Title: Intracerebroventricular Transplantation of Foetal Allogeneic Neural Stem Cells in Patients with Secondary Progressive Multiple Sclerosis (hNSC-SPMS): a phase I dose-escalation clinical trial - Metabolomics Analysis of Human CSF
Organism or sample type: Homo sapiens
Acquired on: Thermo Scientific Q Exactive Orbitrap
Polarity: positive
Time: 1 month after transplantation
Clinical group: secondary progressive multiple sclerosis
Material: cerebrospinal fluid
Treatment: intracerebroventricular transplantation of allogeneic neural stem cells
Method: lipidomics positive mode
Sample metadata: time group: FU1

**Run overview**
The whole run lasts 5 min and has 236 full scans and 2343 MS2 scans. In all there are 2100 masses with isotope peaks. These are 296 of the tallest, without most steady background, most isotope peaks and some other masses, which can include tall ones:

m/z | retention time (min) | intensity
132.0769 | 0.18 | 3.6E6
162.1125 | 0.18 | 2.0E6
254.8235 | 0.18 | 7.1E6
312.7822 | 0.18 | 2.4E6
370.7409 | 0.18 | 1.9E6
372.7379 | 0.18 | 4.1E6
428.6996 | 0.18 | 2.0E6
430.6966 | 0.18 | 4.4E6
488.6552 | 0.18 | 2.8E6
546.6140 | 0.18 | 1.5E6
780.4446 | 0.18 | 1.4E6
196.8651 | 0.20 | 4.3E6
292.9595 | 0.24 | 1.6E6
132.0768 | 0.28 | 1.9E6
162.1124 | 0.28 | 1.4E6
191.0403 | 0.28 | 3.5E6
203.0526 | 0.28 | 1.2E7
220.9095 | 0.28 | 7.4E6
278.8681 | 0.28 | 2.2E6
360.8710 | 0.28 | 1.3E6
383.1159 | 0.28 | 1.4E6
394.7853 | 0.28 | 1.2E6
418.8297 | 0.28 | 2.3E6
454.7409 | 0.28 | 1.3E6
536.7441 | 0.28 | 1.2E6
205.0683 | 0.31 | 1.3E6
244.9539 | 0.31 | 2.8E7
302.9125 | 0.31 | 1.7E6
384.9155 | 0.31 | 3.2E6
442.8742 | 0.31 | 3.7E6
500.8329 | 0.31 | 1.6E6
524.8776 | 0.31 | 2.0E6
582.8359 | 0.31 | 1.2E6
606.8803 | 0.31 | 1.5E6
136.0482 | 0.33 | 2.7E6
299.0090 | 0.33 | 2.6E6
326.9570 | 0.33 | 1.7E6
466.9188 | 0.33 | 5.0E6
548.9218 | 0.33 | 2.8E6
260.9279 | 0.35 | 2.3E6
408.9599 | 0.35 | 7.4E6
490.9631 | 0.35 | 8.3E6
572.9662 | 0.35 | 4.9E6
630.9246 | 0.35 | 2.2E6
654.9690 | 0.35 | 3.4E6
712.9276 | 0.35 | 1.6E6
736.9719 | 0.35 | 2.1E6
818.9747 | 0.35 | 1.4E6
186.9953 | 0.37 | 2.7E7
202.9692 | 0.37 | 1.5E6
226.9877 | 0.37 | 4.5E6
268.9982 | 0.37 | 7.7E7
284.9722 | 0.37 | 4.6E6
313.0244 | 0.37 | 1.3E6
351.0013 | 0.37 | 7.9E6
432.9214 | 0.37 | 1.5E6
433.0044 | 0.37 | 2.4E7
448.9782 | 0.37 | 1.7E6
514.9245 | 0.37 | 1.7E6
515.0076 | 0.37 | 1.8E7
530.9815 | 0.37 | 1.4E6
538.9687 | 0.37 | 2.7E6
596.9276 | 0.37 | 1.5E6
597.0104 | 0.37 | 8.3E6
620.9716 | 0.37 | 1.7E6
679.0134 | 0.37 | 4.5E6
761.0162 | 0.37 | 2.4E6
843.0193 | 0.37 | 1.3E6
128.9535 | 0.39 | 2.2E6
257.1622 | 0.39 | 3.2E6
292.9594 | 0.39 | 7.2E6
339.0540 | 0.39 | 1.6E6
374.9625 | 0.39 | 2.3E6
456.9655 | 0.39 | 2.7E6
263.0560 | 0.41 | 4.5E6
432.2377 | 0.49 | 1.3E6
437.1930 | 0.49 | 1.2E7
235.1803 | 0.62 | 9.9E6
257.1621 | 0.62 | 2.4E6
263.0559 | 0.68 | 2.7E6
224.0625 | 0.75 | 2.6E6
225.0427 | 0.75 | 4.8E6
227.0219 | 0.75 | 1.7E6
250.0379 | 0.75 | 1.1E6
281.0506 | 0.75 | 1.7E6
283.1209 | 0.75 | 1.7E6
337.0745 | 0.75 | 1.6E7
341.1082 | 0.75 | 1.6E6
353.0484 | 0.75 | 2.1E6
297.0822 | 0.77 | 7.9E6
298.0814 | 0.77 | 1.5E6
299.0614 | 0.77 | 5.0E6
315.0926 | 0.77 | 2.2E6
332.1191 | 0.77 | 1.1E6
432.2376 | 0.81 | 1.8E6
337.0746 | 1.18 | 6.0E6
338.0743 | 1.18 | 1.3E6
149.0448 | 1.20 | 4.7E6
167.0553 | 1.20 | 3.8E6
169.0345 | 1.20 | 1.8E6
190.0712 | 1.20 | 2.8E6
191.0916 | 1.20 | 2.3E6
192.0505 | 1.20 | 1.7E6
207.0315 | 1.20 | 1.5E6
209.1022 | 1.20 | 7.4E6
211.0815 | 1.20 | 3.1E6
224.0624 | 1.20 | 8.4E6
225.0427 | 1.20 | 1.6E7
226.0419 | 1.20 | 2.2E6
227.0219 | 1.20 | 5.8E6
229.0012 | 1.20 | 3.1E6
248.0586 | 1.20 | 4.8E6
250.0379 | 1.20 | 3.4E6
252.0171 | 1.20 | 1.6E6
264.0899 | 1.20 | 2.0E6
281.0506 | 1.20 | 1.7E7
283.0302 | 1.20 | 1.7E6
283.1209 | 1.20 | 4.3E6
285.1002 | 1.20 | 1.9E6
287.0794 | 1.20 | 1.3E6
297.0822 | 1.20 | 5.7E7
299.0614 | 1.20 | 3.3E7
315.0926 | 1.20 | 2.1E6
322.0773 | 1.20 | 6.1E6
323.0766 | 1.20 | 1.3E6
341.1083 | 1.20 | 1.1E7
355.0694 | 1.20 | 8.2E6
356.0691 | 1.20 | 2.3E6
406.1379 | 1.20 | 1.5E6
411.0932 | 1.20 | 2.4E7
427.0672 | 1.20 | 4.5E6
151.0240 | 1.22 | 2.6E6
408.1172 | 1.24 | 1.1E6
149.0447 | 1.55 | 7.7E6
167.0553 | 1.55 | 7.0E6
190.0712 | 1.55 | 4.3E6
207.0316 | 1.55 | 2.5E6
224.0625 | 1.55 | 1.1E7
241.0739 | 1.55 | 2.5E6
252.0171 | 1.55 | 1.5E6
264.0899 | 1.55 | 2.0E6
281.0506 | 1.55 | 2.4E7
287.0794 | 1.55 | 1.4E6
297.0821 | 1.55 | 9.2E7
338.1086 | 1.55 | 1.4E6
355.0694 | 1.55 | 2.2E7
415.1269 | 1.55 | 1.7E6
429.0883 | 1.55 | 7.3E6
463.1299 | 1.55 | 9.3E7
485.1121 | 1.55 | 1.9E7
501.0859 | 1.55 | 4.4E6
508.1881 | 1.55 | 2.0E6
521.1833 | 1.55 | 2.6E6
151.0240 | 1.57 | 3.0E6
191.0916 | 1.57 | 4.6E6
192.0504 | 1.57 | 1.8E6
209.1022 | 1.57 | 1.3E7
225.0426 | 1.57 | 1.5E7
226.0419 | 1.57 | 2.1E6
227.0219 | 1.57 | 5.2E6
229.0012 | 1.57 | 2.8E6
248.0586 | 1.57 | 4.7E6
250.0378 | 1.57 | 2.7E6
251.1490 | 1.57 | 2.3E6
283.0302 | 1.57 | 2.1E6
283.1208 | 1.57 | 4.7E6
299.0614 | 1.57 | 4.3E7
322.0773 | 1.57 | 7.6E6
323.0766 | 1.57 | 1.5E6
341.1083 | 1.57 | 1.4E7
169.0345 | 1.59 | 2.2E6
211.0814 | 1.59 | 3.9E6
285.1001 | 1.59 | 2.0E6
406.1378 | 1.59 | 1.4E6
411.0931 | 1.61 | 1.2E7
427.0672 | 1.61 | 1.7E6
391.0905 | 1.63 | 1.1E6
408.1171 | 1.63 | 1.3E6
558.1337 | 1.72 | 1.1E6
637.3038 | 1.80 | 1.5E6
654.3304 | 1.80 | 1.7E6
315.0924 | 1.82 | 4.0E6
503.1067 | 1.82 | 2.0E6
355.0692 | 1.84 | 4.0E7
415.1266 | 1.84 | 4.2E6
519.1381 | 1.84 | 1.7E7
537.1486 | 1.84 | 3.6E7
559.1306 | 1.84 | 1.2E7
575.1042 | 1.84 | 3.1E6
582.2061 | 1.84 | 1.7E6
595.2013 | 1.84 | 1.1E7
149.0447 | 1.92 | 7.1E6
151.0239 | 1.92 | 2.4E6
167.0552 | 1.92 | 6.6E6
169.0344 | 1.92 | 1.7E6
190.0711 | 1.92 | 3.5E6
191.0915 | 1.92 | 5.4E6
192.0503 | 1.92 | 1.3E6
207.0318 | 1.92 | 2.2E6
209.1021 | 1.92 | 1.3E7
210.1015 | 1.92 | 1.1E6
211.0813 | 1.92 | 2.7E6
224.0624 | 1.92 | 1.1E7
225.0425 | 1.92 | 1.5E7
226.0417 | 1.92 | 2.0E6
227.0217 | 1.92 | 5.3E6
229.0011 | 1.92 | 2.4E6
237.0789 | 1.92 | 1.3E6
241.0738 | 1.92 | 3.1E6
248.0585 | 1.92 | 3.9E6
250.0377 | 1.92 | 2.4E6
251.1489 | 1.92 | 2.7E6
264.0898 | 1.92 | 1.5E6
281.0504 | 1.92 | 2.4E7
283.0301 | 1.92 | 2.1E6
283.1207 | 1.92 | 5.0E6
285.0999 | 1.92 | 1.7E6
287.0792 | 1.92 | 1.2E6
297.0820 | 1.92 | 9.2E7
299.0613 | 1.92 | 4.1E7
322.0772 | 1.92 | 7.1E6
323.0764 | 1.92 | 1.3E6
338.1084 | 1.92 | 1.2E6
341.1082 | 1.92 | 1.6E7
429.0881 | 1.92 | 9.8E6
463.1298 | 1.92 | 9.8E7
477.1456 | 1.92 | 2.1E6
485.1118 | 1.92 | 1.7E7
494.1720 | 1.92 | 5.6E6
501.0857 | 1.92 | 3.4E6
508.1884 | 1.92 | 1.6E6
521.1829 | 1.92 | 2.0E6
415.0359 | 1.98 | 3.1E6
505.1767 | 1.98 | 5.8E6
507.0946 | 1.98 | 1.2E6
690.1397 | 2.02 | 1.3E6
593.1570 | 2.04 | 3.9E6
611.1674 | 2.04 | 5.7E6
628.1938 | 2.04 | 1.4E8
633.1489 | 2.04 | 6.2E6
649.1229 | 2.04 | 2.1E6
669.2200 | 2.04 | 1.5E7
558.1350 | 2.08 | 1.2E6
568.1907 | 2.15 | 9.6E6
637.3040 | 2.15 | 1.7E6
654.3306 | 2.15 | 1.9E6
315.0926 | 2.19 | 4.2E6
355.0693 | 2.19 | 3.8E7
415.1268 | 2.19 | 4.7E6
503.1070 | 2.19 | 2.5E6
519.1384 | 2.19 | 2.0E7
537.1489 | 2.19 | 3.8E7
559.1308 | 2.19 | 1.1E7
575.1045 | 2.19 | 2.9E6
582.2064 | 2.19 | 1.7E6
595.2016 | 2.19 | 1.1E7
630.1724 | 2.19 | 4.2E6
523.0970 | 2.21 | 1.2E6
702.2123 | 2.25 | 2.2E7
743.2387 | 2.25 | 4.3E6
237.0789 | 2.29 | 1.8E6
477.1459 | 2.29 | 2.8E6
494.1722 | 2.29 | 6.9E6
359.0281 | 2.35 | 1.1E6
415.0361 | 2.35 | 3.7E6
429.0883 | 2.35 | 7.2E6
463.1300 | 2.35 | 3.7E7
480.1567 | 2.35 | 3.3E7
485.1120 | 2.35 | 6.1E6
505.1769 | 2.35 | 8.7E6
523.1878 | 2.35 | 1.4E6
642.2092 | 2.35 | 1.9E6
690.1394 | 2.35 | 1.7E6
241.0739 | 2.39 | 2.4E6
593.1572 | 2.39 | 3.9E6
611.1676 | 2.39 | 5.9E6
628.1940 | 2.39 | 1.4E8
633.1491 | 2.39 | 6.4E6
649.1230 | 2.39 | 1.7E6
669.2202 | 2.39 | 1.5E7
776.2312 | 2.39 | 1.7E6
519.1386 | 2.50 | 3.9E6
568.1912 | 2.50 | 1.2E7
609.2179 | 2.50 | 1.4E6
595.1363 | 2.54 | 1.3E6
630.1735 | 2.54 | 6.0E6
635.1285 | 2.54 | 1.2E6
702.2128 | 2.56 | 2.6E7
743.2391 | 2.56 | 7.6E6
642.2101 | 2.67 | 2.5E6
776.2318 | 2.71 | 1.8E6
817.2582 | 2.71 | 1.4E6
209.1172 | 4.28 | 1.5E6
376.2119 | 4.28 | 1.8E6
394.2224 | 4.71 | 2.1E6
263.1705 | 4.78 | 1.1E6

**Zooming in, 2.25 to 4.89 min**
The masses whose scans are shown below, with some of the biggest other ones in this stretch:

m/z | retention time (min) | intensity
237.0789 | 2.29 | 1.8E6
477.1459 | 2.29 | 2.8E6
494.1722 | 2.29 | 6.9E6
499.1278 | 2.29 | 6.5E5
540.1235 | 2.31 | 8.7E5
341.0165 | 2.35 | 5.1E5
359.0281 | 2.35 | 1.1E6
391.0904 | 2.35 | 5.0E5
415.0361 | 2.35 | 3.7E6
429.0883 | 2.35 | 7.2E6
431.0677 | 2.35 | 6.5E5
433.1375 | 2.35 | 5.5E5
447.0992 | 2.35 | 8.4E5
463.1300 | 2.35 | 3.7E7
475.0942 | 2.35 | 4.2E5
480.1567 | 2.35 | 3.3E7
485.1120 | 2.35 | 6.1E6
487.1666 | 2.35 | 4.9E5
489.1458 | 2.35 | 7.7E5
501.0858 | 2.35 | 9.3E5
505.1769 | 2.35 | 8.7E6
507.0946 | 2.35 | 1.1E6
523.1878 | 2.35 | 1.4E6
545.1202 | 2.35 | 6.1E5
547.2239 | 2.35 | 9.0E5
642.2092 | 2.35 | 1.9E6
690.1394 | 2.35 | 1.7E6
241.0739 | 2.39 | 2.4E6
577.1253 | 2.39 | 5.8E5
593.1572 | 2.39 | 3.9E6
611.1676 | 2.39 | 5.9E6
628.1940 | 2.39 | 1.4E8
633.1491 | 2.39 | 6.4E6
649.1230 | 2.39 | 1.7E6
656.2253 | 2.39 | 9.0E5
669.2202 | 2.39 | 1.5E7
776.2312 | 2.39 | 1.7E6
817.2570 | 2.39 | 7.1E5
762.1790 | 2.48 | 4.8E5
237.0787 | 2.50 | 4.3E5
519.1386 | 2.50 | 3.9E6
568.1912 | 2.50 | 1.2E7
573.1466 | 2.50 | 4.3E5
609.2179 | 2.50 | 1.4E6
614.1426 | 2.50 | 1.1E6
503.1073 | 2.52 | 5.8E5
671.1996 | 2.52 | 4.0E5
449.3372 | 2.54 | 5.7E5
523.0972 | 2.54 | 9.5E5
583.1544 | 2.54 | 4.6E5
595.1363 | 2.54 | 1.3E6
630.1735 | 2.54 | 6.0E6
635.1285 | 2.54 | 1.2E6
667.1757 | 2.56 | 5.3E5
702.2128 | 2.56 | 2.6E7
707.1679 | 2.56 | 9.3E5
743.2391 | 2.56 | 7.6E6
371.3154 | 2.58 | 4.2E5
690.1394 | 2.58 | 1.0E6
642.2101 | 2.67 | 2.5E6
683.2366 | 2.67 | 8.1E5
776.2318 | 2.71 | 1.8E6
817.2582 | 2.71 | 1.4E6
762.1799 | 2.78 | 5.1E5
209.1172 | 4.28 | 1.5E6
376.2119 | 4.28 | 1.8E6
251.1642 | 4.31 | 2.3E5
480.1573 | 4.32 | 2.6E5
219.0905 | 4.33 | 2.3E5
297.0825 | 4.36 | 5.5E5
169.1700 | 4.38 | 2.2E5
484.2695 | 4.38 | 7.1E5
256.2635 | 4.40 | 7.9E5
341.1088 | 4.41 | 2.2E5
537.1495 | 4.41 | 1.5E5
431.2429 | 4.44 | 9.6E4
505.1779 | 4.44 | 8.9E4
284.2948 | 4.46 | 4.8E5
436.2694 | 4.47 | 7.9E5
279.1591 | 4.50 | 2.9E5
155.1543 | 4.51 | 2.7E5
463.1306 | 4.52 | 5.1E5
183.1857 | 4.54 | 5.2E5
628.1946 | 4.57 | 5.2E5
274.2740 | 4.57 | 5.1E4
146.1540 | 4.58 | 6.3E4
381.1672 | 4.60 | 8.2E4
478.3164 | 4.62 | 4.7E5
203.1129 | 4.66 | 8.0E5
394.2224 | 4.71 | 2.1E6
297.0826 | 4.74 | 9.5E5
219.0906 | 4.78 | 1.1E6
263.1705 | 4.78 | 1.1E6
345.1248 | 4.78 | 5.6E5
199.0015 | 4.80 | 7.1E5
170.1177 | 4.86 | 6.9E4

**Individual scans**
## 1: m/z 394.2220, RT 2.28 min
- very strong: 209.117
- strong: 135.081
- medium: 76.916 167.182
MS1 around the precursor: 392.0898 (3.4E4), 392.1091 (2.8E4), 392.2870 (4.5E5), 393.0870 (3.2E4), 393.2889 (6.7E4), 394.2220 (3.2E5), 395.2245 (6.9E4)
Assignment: Bisphenol A bis(2,3-dihydroxypropyl) ether, CC(C)(c1ccc(OCC(O)CO)cc1)c1ccc(OCC(O)CO)cc1; C21H28O6, [M+NH4]+. No standard was run. Confidence 0.90.
Chance of each structure for C21H28O6 [M+NH4]+:
Bisphenol A bis(2,3-dihydroxypropyl) ether, CC(C)(c1ccc(OCC(O)CO)cc1)c1ccc(OCC(O)CO)cc1, p=0.90
none of these, p=0.10
Fragment ions:
m/z 209.117 C12H17O3+ from *C(C)(C)c1ccc(OCC(O)CO)cc1
m/z 135.081 C9H11O+

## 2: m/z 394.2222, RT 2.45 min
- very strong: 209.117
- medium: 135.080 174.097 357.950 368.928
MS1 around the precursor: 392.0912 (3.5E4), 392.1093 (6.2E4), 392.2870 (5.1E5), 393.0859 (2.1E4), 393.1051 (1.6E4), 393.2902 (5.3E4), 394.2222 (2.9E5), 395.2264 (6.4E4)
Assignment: Bisphenol A bis(2,3-dihydroxypropyl) ether, CC(C)(c1ccc(OCC(O)CO)cc1)c1ccc(OCC(O)CO)cc1; C21H28O6, [M+NH4]+. No standard was run. Confidence 0.90.
Chance of each structure for C21H28O6 [M+NH4]+:
Bisphenol A bis(2,3-dihydroxypropyl) ether, CC(C)(c1ccc(OCC(O)CO)cc1)c1ccc(OCC(O)CO)cc1, p=0.90
none of these, p=0.10
Fragment ions:
m/z 209.117 C12H17O3+ from *C(C)(C)c1ccc(OCC(O)CO)cc1
m/z 135.080 C9H11O+

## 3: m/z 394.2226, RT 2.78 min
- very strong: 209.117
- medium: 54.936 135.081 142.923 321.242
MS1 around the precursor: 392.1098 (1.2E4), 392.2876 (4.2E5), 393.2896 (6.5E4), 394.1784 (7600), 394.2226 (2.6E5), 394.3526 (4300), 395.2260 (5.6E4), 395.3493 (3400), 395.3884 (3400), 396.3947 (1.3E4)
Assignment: Bisphenol A bis(2,3-dihydroxypropyl) ether, CC(C)(c1ccc(OCC(O)CO)cc1)c1ccc(OCC(O)CO)cc1; C21H28O6, [M+NH4]+. No standard was run. Confidence 0.90. Likely class: Benzene and substituted derivatives.
Chance of each structure for C21H28O6 [M+NH4]+:
Bisphenol A bis(2,3-dihydroxypropyl) ether, CC(C)(c1ccc(OCC(O)CO)cc1)c1ccc(OCC(O)CO)cc1, p=0.90
none of these, p=0.10
Fragment ions:
m/z 209.117 C12H17O3+ from *C(C)(C)c1ccc(OCC(O)CO)cc1
m/z 135.081 C9H11O+

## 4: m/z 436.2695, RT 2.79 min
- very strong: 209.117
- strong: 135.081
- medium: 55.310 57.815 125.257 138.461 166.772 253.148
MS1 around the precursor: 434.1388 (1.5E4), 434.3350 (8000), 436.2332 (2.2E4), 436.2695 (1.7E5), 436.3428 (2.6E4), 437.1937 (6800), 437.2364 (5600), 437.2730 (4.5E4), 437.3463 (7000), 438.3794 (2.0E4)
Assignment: Best ion formula, uncertain: C24H38NO6+. Confidence 0.76.
Fragment ions:
m/z 209.117 C12H17O3+
m/z 135.081 C9H11O+

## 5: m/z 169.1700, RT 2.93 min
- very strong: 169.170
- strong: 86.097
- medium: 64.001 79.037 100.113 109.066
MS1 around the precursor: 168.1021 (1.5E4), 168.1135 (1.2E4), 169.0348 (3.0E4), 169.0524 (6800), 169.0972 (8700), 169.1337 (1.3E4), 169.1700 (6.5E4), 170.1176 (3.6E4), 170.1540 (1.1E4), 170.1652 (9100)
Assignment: Likely formula C10H20N2 ([M+H]+, ion C10H21N2+). Confidence 0.78. The spectrum may be mixed.
Chance of each structure:
4-Piperidinopiperidine, C1CCN(C2CCNCC2)CC1 as [M+H]+, p=0.30
2-ethyl-3-methyl-2-aza-5-azoniaspiro[4.4]nonane, CCN1C[N+]2(CCCC2)CC1C as [M]+, p=0.03
none of these, p=0.67
Fragment ions:
m/z 169.170 C10H21N2+ (precursor)
m/z 100.113 C6H14N+
m/z 86.097 C5H12N+

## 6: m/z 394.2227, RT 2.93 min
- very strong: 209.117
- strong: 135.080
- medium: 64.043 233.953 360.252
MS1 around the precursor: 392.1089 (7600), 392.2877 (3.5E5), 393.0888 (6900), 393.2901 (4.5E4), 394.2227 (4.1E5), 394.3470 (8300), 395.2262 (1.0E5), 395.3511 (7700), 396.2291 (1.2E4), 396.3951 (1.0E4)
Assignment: Bisphenol A bis(2,3-dihydroxypropyl) ether, CC(C)(c1ccc(OCC(O)CO)cc1)c1ccc(OCC(O)CO)cc1; C21H28O6, [M+NH4]+. No standard was run. Confidence 0.90. Likely class: Benzene and substituted derivatives.
Chance of each structure for C21H28O6 [M+NH4]+:
Bisphenol A bis(2,3-dihydroxypropyl) ether, CC(C)(c1ccc(OCC(O)CO)cc1)c1ccc(OCC(O)CO)cc1, p=0.90
none of these, p=0.10
Fragment ions:
m/z 209.117 C12H17O3+ from *C(C)(C)c1ccc(OCC(O)CO)cc1
m/z 135.080 C9H11O+

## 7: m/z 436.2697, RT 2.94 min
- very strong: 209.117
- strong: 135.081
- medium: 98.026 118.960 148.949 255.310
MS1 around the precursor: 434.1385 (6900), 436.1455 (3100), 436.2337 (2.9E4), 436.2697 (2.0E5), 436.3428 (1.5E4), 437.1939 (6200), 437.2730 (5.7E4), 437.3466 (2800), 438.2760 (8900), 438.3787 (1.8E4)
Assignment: Best ion formula, uncertain: C24H38NO6+. Confidence 0.53.
Fragment ions:
m/z 209.117 C12H17O3+
m/z 135.081 C9H11O+

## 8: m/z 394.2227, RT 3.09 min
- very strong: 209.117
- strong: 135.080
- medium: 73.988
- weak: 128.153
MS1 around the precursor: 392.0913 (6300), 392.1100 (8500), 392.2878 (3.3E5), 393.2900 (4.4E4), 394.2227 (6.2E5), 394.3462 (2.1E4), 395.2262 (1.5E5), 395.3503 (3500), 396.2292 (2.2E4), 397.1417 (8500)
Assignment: Bisphenol A bis(2,3-dihydroxypropyl) ether, CC(C)(c1ccc(OCC(O)CO)cc1)c1ccc(OCC(O)CO)cc1; C21H28O6, [M+NH4]+. No standard was run. Confidence 0.90.
Chance of each structure for C21H28O6 [M+NH4]+:
Bisphenol A bis(2,3-dihydroxypropyl) ether, CC(C)(c1ccc(OCC(O)CO)cc1)c1ccc(OCC(O)CO)cc1, p=0.90
none of these, p=0.10
Fragment ions:
m/z 209.117 C12H17O3+ from *C(C)(C)c1ccc(OCC(O)CO)cc1
m/z 135.080 C9H11O+

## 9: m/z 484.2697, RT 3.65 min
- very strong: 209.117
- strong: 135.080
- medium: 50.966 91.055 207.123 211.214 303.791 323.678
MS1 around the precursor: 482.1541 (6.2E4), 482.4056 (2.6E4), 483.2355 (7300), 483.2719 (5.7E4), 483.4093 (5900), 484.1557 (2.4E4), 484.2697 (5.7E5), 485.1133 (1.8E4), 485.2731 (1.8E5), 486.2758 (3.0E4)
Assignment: Likely formula C28H34O6 ([M+NH4]+, ion C28H38NO6+). Confidence 0.98.
Chance of each structure for C28H34O6 [M+NH4]+:
CC(C)(c1ccc(OCC(O)CO)cc1)c1ccc(OCC(O)COCc2ccccc2)cc1 (in silico), p=0.22
none of these, p=0.78
Fragment ions:
m/z 209.117 C12H17O3+
m/z 207.123 C9H19O5+
m/z 135.080 C9H11O+
m/z 91.055 C7H7+

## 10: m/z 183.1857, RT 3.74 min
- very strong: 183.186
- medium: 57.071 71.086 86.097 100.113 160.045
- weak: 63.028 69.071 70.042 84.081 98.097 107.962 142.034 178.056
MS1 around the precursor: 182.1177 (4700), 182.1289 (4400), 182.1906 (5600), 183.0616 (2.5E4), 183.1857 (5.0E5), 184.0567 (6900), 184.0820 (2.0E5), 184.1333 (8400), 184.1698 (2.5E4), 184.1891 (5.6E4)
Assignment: Composition C11H23N2+; not identified further. Confidence 0.99.
Fragment ions:
m/z 183.186 C11H23N2+ (precursor)
m/z 100.113 C6H14N+
m/z 98.097 C6H12N+
m/z 86.097 C5H12N+
m/z 84.081 C5H10N+
m/z 71.086 C5H11+
m/z 69.071 C5H9+
m/z 57.071 C4H9+

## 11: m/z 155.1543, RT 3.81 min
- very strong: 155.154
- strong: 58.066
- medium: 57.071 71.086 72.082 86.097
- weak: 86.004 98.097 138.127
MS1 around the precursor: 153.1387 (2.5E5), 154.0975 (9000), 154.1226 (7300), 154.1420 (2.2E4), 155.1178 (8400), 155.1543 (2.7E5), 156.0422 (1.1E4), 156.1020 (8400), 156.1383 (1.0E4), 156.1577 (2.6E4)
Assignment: Likely formula C9H18N2 ([M+H]+, ion C9H19N2+). Confidence 0.74.
Fragment ions:
m/z 155.154 C9H19N2+ (precursor)
m/z 138.127 C9H16N+
m/z 98.097 C6H12N+
m/z 86.097 C5H12N+
m/z 72.082 C4H10N+
m/z 71.086 C5H11+
m/z 58.066 C3H8N+
m/z 57.071 C4H9+

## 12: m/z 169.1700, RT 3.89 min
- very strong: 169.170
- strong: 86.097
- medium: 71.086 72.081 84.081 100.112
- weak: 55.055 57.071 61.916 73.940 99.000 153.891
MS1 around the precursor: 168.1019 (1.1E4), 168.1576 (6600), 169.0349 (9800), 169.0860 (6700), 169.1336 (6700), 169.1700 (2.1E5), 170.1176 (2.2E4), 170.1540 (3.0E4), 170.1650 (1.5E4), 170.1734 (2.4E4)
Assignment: Composition C10H21N2+; not identified further. Confidence 0.99.
Fragment ions:
m/z 169.170 C10H21N2+ (precursor)
m/z 100.112 C6H14N+
m/z 86.097 C5H12N+
m/z 84.081 C5H10N+
m/z 72.081 C4H10N+
m/z 71.086 C5H11+
m/z 57.071 C4H9+
m/z 55.055 C4H7+

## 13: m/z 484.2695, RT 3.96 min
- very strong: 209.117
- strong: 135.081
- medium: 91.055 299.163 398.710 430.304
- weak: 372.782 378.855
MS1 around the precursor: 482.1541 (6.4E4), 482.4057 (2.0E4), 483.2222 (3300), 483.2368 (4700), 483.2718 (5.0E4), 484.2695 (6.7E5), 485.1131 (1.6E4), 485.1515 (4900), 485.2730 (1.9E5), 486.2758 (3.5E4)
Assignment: Likely formula C28H34O6 ([M+NH4]+, ion C28H38NO6+). Confidence 0.99. Likely class: Benzene and substituted derivatives.
Chance of each structure for C28H34O6 [M+NH4]+:
CC(C)(c1ccc(OCC(O)CO)cc1)c1ccc(OCC(O)COCc2ccccc2)cc1 (in silico), p=0.22
none of these, p=0.78
Fragment ions:
m/z 209.117 C12H17O3+
m/z 135.081 C9H11O+
m/z 91.055 C7H7+

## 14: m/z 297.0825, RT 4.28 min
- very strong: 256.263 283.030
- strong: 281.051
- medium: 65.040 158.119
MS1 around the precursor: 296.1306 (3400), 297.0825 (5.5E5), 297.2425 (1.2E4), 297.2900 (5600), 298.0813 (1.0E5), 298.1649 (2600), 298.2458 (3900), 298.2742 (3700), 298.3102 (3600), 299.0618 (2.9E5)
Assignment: Reads as metal adduct ion. A better scan would help confirm this. Confidence 0.75.

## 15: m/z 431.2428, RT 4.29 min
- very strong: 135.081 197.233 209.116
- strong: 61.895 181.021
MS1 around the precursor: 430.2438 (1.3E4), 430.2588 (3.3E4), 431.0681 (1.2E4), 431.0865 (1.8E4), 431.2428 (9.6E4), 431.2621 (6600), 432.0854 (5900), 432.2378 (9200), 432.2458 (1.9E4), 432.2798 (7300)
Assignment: Best ion formula, uncertain: C25H35O6+.

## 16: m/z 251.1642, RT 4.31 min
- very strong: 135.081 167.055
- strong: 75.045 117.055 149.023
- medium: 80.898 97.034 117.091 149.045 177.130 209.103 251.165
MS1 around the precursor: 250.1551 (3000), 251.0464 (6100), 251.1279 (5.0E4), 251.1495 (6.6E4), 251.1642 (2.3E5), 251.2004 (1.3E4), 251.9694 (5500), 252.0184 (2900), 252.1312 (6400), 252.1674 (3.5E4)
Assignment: Best ion formula, uncertain: C15H23O3+. Confidence 0.76.
Fragment ions:
m/z 251.165 C15H23O3+ (precursor)
m/z 135.081 C9H11O+
m/z 117.091 C6H13O2+
m/z 117.055 C5H9O3+
m/z 75.045 C3H7O2+

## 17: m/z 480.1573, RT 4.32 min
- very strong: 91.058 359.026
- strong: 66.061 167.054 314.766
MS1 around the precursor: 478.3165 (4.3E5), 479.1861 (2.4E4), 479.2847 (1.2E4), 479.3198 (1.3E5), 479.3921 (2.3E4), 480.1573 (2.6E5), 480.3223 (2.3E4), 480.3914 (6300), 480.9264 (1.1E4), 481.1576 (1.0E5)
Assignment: Reads as siloxane background ion. A better scan would help confirm this. Confidence 0.93.

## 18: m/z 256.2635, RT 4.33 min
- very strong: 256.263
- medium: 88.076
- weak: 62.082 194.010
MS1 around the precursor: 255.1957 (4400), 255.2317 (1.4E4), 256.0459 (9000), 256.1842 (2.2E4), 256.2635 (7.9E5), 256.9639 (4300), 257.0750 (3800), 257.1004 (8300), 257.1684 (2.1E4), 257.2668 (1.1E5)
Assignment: Likely formula C16H33NO ([M+H]+, ion C16H34NO+).

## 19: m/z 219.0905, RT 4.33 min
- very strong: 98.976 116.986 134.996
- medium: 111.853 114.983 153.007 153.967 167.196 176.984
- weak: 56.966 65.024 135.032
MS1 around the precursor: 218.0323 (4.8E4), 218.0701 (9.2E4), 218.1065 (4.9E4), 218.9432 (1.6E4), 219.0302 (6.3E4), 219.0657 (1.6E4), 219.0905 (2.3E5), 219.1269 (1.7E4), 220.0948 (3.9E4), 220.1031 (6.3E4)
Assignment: Probably not a sample metabolite as such: calcium adduct ion, CaC8H19O4+. Confidence 0.91.

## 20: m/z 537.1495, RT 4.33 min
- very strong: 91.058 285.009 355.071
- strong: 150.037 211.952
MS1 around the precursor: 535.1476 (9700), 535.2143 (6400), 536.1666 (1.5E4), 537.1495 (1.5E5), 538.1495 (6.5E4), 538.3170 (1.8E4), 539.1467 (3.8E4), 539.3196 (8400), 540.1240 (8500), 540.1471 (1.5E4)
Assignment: Reads as siloxane background ion. A better scan would help confirm this. Confidence 0.93.

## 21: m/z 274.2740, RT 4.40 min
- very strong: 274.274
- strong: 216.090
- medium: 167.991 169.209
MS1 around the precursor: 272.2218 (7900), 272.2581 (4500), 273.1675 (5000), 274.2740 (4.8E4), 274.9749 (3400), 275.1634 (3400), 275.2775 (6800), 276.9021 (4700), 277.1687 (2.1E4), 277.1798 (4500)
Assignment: Best ion formula, uncertain: C16H36NO2+.

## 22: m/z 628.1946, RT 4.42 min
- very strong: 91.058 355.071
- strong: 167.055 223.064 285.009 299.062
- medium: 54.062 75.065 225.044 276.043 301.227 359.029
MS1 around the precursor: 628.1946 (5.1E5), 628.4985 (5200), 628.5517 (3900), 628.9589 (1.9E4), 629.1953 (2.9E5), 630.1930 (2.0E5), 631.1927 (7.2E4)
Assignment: Reads as siloxane background ion. Confidence 0.95.

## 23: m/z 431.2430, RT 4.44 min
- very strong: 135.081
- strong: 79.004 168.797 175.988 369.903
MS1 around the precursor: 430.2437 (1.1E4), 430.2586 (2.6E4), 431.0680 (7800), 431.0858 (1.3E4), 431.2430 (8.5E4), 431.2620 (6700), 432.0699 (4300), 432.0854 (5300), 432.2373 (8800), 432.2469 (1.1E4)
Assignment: Composition C25H35O6+; not identified further. A better scan would help confirm this.

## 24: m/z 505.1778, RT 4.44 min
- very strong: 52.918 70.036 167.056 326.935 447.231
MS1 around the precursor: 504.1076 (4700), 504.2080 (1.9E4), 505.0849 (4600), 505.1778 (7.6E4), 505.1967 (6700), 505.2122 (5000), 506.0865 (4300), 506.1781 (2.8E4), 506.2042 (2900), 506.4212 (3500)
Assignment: Best ion formula, uncertain: C18H33O16+. Some main peaks are unassigned, so the spectrum may be mixed.

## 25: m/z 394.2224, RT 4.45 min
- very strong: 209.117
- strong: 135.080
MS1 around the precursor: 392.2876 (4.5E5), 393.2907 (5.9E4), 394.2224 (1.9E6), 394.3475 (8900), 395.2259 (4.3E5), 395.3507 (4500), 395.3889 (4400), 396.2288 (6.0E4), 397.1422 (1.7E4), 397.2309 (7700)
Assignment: Likely Bisphenol A bis(2,3-dihydroxypropyl) ether, CC(C)(c1ccc(OCC(O)CO)cc1)c1ccc(OCC(O)CO)cc1 (C21H28O6, [M+NH4]+). Confidence 0.81. Likely class: Benzene and substituted derivatives.
Chance of each structure for C21H28O6 [M+NH4]+:
Bisphenol A bis(2,3-dihydroxypropyl) ether, CC(C)(c1ccc(OCC(O)CO)cc1)c1ccc(OCC(O)CO)cc1, p=0.81
none of these, p=0.19
Fragment ions:
m/z 209.117 C12H17O3+ from *C(C)(C)c1ccc(OCC(O)CO)cc1
m/z 135.080 C9H11O+

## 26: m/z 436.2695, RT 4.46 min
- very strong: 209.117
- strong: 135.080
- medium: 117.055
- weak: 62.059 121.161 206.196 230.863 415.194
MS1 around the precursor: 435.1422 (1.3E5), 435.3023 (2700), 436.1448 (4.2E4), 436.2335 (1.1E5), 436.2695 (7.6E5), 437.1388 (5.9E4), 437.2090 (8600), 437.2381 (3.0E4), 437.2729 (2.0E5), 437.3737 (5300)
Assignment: Likely CC(C)OCC(O)COc1ccc(C(C)(C)c2ccc(OCC(O)CO)cc2)cc1 (C24H34O6, [M+NH4]+). Confidence 0.78.
Chance of each structure for C24H34O6 [M+NH4]+:
CC(C)OCC(O)COc1ccc(C(C)(C)c2ccc(OCC(O)CO)cc2)cc1, p=0.78
none of these, p=0.22
Fragment ions:
m/z 209.117 C12H17O3+
m/z 135.080 C9H11O+
m/z 117.055 C5H9O3+

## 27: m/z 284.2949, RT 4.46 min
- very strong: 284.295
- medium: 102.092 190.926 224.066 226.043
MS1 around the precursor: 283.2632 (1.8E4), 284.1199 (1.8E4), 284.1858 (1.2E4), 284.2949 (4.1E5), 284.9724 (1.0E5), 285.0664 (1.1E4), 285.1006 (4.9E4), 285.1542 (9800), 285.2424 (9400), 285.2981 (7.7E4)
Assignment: Best ion formula, uncertain: C18H38NO+.

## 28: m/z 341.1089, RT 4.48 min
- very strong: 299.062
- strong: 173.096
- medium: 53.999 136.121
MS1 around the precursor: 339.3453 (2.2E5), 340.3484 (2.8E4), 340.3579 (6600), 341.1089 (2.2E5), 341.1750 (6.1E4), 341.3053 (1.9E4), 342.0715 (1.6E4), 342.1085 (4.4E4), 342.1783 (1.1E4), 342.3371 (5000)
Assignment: Reads as siloxane background ion. Confidence 0.95.

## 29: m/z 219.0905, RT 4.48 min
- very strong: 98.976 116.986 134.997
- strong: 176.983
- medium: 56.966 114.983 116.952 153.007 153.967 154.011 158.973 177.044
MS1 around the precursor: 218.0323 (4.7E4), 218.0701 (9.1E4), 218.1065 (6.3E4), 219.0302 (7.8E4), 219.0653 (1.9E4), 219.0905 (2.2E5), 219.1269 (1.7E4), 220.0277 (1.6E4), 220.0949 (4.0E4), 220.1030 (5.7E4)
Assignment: Probably not a sample metabolite as such: calcium adduct ion, CaC8H19O4+. Confidence 0.91.

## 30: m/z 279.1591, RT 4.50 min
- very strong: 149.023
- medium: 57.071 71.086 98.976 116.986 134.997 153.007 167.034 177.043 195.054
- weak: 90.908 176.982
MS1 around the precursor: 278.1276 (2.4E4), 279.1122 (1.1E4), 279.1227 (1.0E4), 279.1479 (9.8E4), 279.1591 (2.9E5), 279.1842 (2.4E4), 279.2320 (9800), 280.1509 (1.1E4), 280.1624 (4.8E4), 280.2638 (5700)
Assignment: Tentatively MEHP, CCCCC(CC)COC(=O)c1ccccc1C(=O)O (C16H22O4, [M+H]+). Confidence 0.55.
Chance of each structure for C16H22O4 [M+H]+:
MEHP, CCCCC(CC)COC(=O)c1ccccc1C(=O)O, p=0.55
Dibutyl phthalate, CCCCOC(=O)c1ccccc1C(=O)OCCCC, p=0.08
Octyl hydrogen phthalate, CCCCCCCCOC(=O)c1ccccc1C(=O)O, p=0.06
Diisobutyl phthalate, CC(C)COC(=O)c1ccccc1C(=O)OCC(C)C, p=0.04
none of these, p=0.27
Fragment ions:
m/z 167.034 C8H7O4+
m/z 149.023 C8H5O3+
m/z 71.086 C5H11+
m/z 57.071 C4H9+

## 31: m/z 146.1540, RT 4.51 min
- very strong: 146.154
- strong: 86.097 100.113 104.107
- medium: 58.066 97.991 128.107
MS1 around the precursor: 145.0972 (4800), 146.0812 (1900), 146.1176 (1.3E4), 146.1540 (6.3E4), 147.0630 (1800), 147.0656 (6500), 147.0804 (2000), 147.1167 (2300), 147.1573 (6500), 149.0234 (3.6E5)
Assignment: Likely formula C8H19NO ([M+H]+, ion C8H20NO+). Confidence 0.90.
Chance of each structure for C8H19NO [M+H]+:
N-ethyl-N-propylpropan-1-amine oxide, CCC[N+]([O-])(CC)CCC, p=0.31
CCCC[N+](C)([O-])CCC (in silico), p=0.06
none of these, p=0.63
Fragment ions:
m/z 146.154 C8H20NO+ (precursor)
m/z 104.107 C5H14NO+
m/z 100.113 C6H14N+
m/z 86.097 C5H12N+
m/z 58.066 C3H8N+

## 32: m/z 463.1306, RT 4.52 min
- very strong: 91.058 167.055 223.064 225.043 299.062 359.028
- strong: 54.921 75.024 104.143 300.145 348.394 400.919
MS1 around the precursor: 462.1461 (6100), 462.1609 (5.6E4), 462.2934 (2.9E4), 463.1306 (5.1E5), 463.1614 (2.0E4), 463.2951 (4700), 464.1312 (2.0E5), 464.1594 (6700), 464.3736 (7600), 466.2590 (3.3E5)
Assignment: Reads as siloxane background ion. Confidence 0.90.

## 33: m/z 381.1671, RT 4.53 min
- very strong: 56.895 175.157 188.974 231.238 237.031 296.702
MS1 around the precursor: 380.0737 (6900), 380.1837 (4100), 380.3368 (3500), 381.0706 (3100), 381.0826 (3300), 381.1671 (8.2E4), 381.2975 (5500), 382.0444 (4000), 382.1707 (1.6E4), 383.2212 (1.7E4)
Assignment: Composition C21H26NaO5+; not identified further. Another ion of the same compound would help confirm this. Some main peaks are unassigned, so the spectrum may be mixed.

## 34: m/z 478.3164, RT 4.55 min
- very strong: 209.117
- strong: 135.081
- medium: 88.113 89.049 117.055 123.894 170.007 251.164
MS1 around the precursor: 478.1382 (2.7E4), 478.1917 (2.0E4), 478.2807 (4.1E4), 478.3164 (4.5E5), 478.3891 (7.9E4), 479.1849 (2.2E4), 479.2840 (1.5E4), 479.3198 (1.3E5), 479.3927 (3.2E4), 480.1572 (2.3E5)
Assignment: [M+NH4]+ of C27H40O6; a weak lead is CC(C)OCC(O)COc1ccc(C(C)(C)c2ccc(OCC(O)COC(C)C)cc2)cc1 or something close to it. Confidence 0.51.
Chance of each structure for C27H40O6 [M+NH4]+:
CC(C)OCC(O)COc1ccc(C(C)(C)c2ccc(OCC(O)COC(C)C)cc2)cc1, p=0.41
none of these, p=0.59
Fragment ions:
m/z 251.164 C15H23O3+
m/z 209.117 C12H17O3+
m/z 135.081 C9H11O+
m/z 117.055 C5H9O3+

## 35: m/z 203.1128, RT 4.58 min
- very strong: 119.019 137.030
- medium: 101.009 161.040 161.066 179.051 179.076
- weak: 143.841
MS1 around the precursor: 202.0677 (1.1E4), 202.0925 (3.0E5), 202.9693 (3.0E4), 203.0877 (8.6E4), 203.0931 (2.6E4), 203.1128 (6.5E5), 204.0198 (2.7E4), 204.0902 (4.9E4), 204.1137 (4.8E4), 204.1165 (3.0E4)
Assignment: Probably not a sample metabolite as such: magnesium adduct ion, MgC8H19O4+. Confidence 0.80.

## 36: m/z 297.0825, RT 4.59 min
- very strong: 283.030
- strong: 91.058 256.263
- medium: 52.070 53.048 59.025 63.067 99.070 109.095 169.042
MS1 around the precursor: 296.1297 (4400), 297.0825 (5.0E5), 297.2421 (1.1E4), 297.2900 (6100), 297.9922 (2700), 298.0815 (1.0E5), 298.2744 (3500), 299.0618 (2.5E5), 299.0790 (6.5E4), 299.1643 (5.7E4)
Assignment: Reads as metal adduct ion. A better scan would help confirm this. Confidence 0.75.

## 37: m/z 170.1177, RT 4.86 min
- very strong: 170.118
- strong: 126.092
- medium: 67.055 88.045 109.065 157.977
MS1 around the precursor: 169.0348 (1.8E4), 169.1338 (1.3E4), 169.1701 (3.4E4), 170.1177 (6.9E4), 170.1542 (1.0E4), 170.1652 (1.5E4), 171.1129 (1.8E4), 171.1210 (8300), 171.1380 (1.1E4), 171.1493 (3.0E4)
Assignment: Likely formula C9H15NO2 ([M+H]+, ion C9H16NO2+). Confidence 0.70.
Fragment ions:
m/z 170.118 C9H16NO2+ (precursor)
m/z 126.092 C7H12NO+
m/z 109.065 C7H9O+
m/z 67.055 C5H7+

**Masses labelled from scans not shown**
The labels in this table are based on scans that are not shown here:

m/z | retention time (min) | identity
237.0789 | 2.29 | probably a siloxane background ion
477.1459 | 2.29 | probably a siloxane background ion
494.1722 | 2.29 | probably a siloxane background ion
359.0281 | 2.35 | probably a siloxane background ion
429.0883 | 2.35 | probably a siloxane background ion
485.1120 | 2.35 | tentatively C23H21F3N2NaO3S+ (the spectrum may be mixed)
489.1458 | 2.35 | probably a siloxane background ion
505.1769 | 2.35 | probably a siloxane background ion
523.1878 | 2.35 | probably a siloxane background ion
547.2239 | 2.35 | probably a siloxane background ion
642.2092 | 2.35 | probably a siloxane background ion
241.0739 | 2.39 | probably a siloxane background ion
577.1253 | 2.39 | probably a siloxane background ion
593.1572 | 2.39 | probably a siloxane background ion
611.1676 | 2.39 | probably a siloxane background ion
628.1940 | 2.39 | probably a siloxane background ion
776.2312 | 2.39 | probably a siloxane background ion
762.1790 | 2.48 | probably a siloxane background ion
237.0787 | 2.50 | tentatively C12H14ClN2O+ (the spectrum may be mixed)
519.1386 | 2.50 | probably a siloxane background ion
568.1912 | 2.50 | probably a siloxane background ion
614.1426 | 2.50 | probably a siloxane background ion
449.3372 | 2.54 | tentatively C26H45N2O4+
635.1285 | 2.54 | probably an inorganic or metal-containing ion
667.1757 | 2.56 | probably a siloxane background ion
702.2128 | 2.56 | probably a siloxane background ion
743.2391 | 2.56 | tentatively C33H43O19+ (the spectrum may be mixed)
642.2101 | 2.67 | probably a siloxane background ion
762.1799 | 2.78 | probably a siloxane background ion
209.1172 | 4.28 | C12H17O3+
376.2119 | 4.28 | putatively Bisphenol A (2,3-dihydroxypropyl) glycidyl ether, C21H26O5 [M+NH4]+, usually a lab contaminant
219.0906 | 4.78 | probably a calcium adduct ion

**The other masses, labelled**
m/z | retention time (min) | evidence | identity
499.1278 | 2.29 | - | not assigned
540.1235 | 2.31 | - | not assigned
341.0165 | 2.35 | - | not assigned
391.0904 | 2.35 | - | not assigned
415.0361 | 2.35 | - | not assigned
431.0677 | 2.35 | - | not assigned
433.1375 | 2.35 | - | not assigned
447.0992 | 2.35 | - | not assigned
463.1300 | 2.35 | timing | probably [M+H]+ of the molecule that gives 485.1120 (tentatively C23H21F3N2O3S)
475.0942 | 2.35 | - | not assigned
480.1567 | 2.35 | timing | probably [M+NH4]+ of the molecule that gives 485.1120 (tentatively C23H21F3N2O3S)
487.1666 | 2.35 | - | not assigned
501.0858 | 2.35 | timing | probably [M+K]+ of the molecule that gives 485.1120 (tentatively C23H21F3N2O3S)
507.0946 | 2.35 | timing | probably [M+2Na-H]+ of the molecule that gives 485.1120 (tentatively C23H21F3N2O3S)
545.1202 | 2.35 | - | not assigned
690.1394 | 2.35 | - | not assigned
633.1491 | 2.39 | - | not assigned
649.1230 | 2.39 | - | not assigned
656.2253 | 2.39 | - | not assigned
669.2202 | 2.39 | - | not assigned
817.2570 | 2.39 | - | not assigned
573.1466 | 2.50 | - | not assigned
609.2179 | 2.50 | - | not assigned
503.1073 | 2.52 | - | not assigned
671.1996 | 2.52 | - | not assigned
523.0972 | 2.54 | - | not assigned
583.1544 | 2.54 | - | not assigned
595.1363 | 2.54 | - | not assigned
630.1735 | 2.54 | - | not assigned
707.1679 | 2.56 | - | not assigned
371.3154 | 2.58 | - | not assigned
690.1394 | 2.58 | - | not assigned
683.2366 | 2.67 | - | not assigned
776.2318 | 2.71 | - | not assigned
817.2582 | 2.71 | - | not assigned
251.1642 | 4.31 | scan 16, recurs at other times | tentatively C15H23O3+ (perhaps background, or a peak's tail)
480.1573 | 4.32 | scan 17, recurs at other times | probably a siloxane background ion (perhaps background, or a peak's tail)
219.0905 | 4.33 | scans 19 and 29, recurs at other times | probably a calcium adduct ion (perhaps background, or a peak's tail)
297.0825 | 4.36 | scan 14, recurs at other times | probably a metal adduct ion (perhaps background, or a peak's tail)
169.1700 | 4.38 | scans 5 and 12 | probably C10H20N2 [M+H]+ (the spectrum may be mixed)
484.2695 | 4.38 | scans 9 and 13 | probably C28H34O6 [M+NH4]+
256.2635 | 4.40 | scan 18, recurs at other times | probably C16H33NO [M+H]+ (perhaps background, or a peak's tail)
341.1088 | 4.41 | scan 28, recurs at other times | probably a siloxane background ion (perhaps background, or a peak's tail)
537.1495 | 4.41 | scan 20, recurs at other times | probably a siloxane background ion (perhaps background, or a peak's tail)
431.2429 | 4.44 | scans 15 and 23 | tentatively C25H35O6+
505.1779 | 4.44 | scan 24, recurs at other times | tentatively C18H33O16+ (the spectrum may be mixed) (perhaps background, or a peak's tail)
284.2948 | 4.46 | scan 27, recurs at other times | tentatively C18H38NO+ (perhaps background, or a peak's tail)
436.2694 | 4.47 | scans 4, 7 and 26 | likely CC(C)OCC(O)COc1ccc(C(C)(C)c2ccc(OCC(O)CO)cc2)cc1, C24H34O6 [M+NH4]+, usually a lab contaminant
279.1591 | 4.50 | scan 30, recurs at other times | tentatively MEHP, C16H22O4 [M+H]+, usually a lab contaminant (perhaps background, or a peak's tail)
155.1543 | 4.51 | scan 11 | probably C9H18N2 [M+H]+
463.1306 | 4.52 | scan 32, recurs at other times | probably a siloxane background ion (perhaps background, or a peak's tail)
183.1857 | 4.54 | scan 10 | C11H23N2+
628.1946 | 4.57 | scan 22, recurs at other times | probably a siloxane background ion (perhaps background, or a peak's tail)
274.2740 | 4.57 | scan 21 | tentatively C16H36NO2+
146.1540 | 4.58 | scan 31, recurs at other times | probably C8H19NO [M+H]+ (perhaps background, or a peak's tail)
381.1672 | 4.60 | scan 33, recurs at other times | probably C21H26NaO5+ (the spectrum may be mixed) (perhaps background, or a peak's tail)
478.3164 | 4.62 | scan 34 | tentatively CC(C)OCC(O)COc1ccc(C(C)(C)c2ccc(OCC(O)COC(C)C)cc2)cc1 or an isomer, C27H40O6 [M+NH4]+, usually a lab contaminant
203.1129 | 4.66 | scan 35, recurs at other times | probably a magnesium adduct ion (perhaps background, or a peak's tail)
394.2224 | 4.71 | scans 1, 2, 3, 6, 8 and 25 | Bisphenol A bis(2,3-dihydroxypropyl) ether, C21H28O6 [M+NH4]+, usually a lab contaminant
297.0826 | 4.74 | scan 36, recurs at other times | probably a metal adduct ion (perhaps background, or a peak's tail)
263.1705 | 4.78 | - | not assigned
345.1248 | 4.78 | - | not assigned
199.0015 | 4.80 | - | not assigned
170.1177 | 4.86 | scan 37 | probably C9H15NO2 [M+H]+

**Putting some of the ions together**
- At 2.35 min, 5 masses probably come from one molecule, C23H21F3N2O3S: 485.1120 [M+Na]+, 463.1300 [M+H]+, 480.1567 [M+NH4]+, 501.0858 [M+K]+ and 507.0946 [M+2Na-H]+.